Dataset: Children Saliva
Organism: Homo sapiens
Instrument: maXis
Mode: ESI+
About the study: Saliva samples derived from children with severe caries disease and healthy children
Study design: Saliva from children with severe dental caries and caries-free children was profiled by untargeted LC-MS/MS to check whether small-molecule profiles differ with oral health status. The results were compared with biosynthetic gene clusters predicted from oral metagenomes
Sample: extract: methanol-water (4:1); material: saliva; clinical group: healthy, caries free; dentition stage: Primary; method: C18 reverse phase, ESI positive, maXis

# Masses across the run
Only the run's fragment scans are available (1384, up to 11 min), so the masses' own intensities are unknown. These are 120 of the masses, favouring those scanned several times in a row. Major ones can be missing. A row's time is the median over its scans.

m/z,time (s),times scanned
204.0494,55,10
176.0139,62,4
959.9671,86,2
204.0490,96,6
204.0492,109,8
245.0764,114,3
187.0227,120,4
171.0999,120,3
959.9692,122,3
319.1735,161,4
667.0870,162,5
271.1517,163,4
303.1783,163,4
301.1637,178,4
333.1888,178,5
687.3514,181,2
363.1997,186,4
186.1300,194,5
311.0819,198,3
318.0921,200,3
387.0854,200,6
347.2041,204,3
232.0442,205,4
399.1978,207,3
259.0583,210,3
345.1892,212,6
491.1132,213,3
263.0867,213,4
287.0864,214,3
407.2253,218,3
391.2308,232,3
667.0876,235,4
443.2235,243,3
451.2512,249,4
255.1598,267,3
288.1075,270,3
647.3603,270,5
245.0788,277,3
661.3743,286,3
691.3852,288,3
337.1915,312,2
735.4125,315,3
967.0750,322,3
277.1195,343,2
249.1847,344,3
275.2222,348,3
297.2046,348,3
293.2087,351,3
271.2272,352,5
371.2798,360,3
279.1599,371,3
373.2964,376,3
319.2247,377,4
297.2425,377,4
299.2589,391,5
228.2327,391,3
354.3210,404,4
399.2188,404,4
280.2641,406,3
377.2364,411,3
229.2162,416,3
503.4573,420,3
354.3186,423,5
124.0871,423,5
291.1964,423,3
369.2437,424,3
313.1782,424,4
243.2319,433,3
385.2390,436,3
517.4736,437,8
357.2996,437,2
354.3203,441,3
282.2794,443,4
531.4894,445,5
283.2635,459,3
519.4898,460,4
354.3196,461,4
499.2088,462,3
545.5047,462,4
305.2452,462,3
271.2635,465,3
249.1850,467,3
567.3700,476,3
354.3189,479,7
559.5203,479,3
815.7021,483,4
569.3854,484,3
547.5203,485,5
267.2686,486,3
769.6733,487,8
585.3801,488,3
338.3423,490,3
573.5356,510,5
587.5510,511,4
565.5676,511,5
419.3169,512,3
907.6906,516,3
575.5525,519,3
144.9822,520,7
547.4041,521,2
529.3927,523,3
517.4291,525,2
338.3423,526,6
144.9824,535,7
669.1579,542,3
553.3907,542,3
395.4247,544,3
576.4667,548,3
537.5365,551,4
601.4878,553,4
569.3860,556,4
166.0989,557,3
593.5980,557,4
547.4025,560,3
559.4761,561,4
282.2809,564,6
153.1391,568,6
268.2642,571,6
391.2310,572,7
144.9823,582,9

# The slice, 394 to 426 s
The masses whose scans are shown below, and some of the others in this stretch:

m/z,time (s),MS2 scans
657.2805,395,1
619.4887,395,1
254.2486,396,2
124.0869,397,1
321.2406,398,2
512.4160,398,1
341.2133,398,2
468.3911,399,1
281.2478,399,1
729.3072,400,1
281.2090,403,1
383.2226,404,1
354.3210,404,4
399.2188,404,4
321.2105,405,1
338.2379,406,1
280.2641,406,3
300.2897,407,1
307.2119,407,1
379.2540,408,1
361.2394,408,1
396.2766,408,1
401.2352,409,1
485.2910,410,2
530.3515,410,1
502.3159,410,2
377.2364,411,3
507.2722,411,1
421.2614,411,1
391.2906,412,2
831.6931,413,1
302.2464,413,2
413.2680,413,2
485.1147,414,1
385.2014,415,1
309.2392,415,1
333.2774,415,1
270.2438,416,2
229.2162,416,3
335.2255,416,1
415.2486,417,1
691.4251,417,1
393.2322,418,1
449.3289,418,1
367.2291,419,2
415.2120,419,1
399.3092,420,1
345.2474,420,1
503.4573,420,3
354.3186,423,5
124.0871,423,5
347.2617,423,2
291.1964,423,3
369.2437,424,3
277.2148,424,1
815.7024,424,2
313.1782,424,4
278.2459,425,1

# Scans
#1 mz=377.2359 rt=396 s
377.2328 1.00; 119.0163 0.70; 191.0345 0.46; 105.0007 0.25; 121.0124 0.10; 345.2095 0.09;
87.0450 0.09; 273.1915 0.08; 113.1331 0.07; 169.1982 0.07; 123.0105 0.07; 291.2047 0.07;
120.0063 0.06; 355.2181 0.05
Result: Best ion formula, uncertain: C19H37O5S+. This scan alone may not settle the call. (p = 0.71).
Peaks:
  87.0450 = C4H7O2+
  105.0007 = C3H5O2S+
  113.1331 = C8H17+
  119.0163 = C4H7O2S+
  121.0124 = C3H5O5+
  123.0105 = C3H7O3S+
  345.2095 = C18H33O4S+ (CH4O lost)
  377.2328 = C19H37O5S+ (precursor)

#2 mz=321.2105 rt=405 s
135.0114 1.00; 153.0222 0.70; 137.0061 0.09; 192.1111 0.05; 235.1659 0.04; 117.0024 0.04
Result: Best ion formula, uncertain: C16H33O4S+. (p = 0.66).
Peaks:
  135.0114 = C4H7O3S+
  153.0222 = C4H9O4S+
Chance of each structure for C16H32O4S [M+H]+:
  3-dodecylsulfonyl-2-methylpropanoic acid, CCCCCCCCCCCCS(=O)(=O)CC(C)C(=O)O 0.07
  4-dodecylsulfonylbutanoic acid, CCCCCCCCCCCCS(=O)(=O)CCCC(=O)O 0.06
  none of these 0.87

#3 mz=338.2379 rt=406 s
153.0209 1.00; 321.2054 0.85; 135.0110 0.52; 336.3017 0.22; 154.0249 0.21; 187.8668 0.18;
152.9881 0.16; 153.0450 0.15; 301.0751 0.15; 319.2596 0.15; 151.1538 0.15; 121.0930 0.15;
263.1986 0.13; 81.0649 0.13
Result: Best ion formula, uncertain: C16H36NO4S+. This scan alone may not settle the call.

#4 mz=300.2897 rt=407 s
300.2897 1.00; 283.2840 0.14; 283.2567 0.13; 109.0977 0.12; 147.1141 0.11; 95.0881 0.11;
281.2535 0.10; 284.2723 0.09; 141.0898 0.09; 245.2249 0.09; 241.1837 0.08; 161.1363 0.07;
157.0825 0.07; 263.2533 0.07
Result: Best ion formula, uncertain: C18H38NO2+.

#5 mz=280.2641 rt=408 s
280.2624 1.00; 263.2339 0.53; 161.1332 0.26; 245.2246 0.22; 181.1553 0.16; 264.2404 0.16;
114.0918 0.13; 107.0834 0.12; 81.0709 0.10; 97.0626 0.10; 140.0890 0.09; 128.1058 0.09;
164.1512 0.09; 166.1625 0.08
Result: The ion is C18H34NO+.

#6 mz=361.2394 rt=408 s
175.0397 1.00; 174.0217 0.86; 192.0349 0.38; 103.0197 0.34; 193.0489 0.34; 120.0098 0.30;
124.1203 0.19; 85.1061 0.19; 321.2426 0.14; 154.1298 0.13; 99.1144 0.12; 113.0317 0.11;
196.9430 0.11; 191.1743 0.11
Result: The ion is C22H33O4+. This scan alone may not settle the call. Some main peaks are unassigned, so the spectrum may be mixed.

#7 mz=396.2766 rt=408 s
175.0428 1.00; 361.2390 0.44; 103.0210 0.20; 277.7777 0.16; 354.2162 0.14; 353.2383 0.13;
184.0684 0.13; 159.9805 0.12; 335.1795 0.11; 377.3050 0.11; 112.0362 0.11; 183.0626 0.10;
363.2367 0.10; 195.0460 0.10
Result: Best ion formula, uncertain: C22H38NO5+. This scan alone may not settle the call.

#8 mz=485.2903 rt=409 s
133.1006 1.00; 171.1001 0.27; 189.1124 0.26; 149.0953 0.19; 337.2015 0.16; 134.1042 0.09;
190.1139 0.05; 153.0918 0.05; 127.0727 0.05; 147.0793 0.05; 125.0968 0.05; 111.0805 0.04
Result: [M+H]+ of C29H40O6; best candidate, uncertain: CCCc1ccc(C2OC(C(O)CO)C3OC(c4ccc(CCC)cc4)OC(CCC)C3O2)cc1. (p = 0.69). Class: Benzene and substituted derivatives.
Peaks:
  111.0805 = C7H11O+
  125.0968 = C8H13O+
  133.1006 = C10H13+
  147.0793 = C10H11O+
  149.0953 = C10H13O+
  153.0918 = C9H13O2+
  189.1124 = C9H17O4+
  337.2015 = C19H29O5+
Chance of each structure for C29H40O6 [M+H]+:
  CCCc1ccc(C2OC(C(O)CO)C3OC(c4ccc(CCC)cc4)OC(CCC)C3O2)cc1 0.69
  none of these 0.31

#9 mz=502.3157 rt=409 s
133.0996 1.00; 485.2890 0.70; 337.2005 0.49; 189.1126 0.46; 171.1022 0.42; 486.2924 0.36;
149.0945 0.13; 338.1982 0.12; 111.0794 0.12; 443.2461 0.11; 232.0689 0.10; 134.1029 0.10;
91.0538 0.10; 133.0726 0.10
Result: Elutes with scan 8, and the two masses fit one molecule, C29H40O6, as [M+H]+ there and [M+NH4]+ here. That would make the ion C29H44NO6+.
Peaks:
  91.0538 = C7H7+
  111.0794 = C7H11O+
  171.1022 = C9H15O3+
  189.1126 = C9H17O4+
  337.2005 = C19H29O5+
  338.1982 = C18H28NO5+
  485.2890 = C29H41O6+ (NH3 lost)

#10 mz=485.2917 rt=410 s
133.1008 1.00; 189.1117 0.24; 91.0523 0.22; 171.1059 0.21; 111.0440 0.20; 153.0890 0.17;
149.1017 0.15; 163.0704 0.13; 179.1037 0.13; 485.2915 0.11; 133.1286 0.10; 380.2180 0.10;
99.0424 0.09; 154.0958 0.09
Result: [M+H]+ of C29H40O6, probably CCCc1ccc(C2OC(C(O)CO)C3OC(c4ccc(CCC)cc4)OC(CCC)C3O2)cc1. This scan alone may not settle the call. (p = 0.77).
Peaks:
  111.0440 = C6H7O2+
  133.1008 = C10H13+
  189.1117 = C9H17O4+
  485.2915 = C29H41O6+ (precursor)
Chance of each structure for C29H40O6 [M+H]+:
  CCCc1ccc(C2OC(C(O)CO)C3OC(c4ccc(CCC)cc4)OC(CCC)C3O2)cc1 0.77
  none of these 0.23

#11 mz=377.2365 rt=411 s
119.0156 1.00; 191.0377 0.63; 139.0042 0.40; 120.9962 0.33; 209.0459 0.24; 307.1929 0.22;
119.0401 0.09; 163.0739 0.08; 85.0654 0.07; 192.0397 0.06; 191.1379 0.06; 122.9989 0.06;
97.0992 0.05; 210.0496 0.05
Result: Likely formula C19H36O5S ([M+H]+, ion C19H37O5S+). (p = 0.73).
Peaks:
  85.0654 = C5H9O+
  119.0156 = C4H7O2S+
  120.9962 = C3H5O3S+
  191.0377 = C7H11O4S+
  307.1929 = C15H31O4S+ (C4H6O lost)

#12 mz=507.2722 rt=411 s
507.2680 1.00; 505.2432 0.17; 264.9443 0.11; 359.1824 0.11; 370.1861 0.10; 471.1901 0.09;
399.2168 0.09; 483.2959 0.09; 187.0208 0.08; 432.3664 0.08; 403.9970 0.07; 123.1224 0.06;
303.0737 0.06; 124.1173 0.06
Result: Elutes with scan 10, and together they fit one molecule, C29H40O6, as [M+H]+ there and [M+Na]+ here. That would make the ion C29H40NaO6+.

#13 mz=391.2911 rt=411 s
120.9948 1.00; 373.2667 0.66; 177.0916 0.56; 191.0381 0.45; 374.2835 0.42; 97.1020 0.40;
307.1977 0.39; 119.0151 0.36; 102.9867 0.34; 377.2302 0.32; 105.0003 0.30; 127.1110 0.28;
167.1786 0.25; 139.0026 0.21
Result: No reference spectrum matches. No formula scored well. Low-mass fragments fit 167.1786 C12H23+, 97.1020 C7H13+.

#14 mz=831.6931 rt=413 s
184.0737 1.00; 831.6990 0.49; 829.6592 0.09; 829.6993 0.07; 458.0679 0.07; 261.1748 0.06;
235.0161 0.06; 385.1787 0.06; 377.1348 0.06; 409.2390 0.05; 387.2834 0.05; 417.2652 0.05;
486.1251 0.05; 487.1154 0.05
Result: A weak lead: SM 42:1;O3, C47H95N2O7P, [M+H]+. (p = 0.57).
Peaks:
  184.0737 = C5H15NO4P+
  831.6990 = C47H96N2O7P+ (precursor)

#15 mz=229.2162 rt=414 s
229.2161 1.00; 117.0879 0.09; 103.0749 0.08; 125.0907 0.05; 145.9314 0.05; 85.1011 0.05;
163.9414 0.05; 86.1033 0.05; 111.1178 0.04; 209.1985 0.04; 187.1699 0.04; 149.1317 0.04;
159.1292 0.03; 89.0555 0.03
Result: Likely formula C14H28O2 ([M+H]+, ion C14H29O2+).

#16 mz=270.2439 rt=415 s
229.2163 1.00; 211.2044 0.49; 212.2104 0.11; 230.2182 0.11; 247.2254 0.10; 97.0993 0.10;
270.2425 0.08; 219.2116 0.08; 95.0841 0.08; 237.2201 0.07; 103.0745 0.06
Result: Best ion formula, uncertain: C16H32NO2+. (p = 0.84).
Peaks:
  103.0745 = C5H11O2+
  211.2044 = C14H27O+ (C2H5NO lost)
  229.2163 = C14H29O2+ (C2H3N lost)
  270.2425 = C16H32NO2+ (precursor)

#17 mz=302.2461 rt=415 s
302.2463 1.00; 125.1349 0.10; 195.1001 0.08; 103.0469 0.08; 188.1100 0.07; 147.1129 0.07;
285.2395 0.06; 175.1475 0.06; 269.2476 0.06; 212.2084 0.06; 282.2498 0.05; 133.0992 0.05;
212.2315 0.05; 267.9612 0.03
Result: Best ion formula, uncertain: C20H32NO+. This scan alone may not settle the call.

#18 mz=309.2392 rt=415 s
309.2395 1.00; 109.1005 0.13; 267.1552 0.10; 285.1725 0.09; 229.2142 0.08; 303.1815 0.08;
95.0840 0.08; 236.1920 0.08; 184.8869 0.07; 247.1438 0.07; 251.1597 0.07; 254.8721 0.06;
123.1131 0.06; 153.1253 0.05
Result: Best ion formula, uncertain: C17H34NaO3+. Another ion of the same compound would help confirm this.

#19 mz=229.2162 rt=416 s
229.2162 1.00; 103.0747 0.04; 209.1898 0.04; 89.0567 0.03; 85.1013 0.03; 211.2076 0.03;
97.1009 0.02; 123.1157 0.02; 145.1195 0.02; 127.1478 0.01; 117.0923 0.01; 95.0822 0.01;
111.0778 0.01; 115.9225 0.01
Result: The ion is C14H29O2+.

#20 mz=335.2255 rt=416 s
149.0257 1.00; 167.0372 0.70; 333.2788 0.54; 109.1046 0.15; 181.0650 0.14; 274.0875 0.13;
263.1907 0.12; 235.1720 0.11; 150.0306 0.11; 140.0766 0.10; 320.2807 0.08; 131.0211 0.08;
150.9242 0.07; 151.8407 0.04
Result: Best ion formula, uncertain: C17H35O4S+. (p = 0.68).
Peaks:
  149.0257 = C5H9O3S+
  167.0372 = C5H11O4S+
  235.1720 = C12H27O2S+
Chance of each structure for C17H34O4S [M+H]+:
  CCCCCCCCCCCCOC1CCC(OS(=O)O)C1 0.11
  CCCCCCCCCCCCOC1CCC(O[SH](=O)=O)C1 0.03
  none of these 0.86

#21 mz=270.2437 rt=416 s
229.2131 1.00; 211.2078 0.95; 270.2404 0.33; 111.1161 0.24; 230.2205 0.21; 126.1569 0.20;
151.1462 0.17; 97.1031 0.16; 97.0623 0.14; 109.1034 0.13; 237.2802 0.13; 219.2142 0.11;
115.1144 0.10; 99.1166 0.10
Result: Best ion formula, uncertain: C16H32NO2+. Some main peaks are unassigned, so the spectrum may be mixed.

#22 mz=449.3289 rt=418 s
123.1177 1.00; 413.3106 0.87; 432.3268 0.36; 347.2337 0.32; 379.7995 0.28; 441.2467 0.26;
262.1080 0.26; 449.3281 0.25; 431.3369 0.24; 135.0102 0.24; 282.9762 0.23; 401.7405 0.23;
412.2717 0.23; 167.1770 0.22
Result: Best ion formula, uncertain: C27H45O5+. This scan alone may not settle the call. Some main peaks are unassigned, so the spectrum may be mixed.

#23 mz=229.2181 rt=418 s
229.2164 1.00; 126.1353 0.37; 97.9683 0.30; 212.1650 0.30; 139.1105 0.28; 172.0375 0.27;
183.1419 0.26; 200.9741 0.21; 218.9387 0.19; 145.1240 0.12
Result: Best ion formula, uncertain: C14H29O2+. This scan alone may not settle the call.

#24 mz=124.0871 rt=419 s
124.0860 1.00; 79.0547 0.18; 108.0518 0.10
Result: Best ion formula, uncertain: C6H10N3+. This scan alone may not settle the call.

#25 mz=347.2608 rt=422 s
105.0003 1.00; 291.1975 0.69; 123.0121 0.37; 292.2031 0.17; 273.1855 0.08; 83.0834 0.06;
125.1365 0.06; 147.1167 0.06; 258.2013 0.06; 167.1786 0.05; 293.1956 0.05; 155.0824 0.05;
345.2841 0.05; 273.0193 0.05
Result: Best ion formula, uncertain: C19H39O3S+. This scan alone may not settle the call. (p = 0.72).
Peaks:
  105.0003 = C3H5O2S+
  147.1167 = C11H15+
  167.1786 = C12H23+
  291.1975 = C15H31O3S+ (C4H8 lost)

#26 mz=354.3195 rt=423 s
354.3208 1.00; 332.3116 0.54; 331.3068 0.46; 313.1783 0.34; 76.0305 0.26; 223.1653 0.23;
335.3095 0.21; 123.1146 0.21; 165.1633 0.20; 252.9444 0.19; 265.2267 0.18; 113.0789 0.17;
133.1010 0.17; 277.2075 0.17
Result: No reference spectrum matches. No formula scored well. Low-mass fragments fit 165.1633 C12H21+, 133.1010 C10H13+.

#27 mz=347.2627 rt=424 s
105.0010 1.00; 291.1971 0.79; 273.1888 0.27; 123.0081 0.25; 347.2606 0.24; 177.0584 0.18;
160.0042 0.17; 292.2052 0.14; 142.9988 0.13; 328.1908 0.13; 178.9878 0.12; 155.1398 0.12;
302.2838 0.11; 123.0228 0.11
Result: Best ion formula, uncertain: C19H39O3S+. (p = 0.54).
Peaks:
  105.0010 = C3H5O2S+
  177.0584 = C7H13O3S+
  273.1888 = C15H29O2S+ (C4H10O lost)
  291.1971 = C15H31O3S+ (C4H8 lost)
  347.2606 = C19H39O3S+ (precursor)

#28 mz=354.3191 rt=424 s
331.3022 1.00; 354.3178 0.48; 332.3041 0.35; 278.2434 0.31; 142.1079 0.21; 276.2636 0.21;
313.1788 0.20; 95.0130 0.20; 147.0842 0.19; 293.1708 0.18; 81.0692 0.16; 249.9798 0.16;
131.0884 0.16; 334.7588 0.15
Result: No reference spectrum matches. No formula scored well. Low-mass fragments fit 142.1079 C5H12N5+, 95.0130 C5H3O2+, 81.0692 C6H9+.

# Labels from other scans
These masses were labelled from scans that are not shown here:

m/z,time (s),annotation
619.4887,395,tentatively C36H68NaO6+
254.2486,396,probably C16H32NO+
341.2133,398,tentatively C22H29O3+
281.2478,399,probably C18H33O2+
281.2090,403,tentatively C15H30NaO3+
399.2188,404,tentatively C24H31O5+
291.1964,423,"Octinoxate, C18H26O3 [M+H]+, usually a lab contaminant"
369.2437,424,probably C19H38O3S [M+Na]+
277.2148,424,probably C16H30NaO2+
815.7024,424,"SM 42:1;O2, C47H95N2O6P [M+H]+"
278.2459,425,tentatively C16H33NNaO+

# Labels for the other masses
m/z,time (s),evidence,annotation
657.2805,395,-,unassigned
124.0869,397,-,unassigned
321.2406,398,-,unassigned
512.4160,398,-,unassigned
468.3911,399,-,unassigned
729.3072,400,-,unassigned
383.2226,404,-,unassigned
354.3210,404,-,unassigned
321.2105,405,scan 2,tentatively C16H33O4S+
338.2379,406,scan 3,tentatively C16H36NO4S+
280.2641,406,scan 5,probably C18H34NO+
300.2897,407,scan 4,tentatively C18H38NO2+
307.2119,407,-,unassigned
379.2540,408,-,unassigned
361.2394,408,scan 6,probably C22H33O4+ (the spectrum may be mixed)
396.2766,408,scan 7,tentatively C22H38NO5+
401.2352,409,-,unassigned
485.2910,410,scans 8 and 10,"likely CCCc1ccc(C2OC(C(O)CO)C3OC(c4ccc(CCC)cc4)OC(CCC)C3O2)cc1, C29H40O6 [M+H]+"
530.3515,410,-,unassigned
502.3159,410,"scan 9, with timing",probably [M+NH4]+ of the molecule that gives 485.2910 (C29H40O6)
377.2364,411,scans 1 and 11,probably C19H36O5S [M+H]+
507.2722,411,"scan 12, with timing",probably [M+Na]+ of the molecule that gives 485.2910 (C29H40O6)
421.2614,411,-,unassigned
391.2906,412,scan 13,unassigned
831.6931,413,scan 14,"tentatively SM 42:1;O3, C47H95N2O7P [M+H]+"
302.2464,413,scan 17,tentatively C20H32NO+
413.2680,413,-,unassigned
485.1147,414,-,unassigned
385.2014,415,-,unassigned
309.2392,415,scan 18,tentatively C17H34NaO3+
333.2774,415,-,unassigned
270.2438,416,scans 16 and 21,tentatively C16H32NO2+
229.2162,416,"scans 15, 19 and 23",probably C14H28O2 [M+H]+
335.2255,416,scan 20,tentatively C17H35O4S+
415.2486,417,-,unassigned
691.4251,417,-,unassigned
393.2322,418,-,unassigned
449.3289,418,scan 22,tentatively C27H45O5+ (the spectrum may be mixed)
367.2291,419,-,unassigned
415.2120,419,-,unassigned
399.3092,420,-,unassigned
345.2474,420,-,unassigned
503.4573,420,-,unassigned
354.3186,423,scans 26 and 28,unassigned
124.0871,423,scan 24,tentatively C6H10N3+
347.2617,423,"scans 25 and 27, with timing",probably [M+H]+ of the molecule that gives 369.2437 (C19H38O3S)
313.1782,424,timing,"probably [M+Na]+ of the molecule that gives 291.1964 (Octinoxate), usually a lab contaminant"

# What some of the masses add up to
- At 410 s, 3 masses probably come from one molecule, likely CCCc1ccc(C2OC(C(O)CO)C3OC(c4ccc(CCC)cc4)OC(CCC)C3O2)cc1 (C29H40O6): 485.2910 [M+H]+, 507.2722 [M+Na]+ and 502.3159 [M+NH4]+.
- At 423 s, 2 masses probably come from one molecule, Octinoxate (C18H26O3), usually a lab contaminant: 291.1964 [M+H]+ and 313.1782 [M+Na]+.
- At 424 s, 2 masses probably come from one molecule, C19H38O3S: 369.2437 [M+Na]+ and 347.2617 [M+H]+.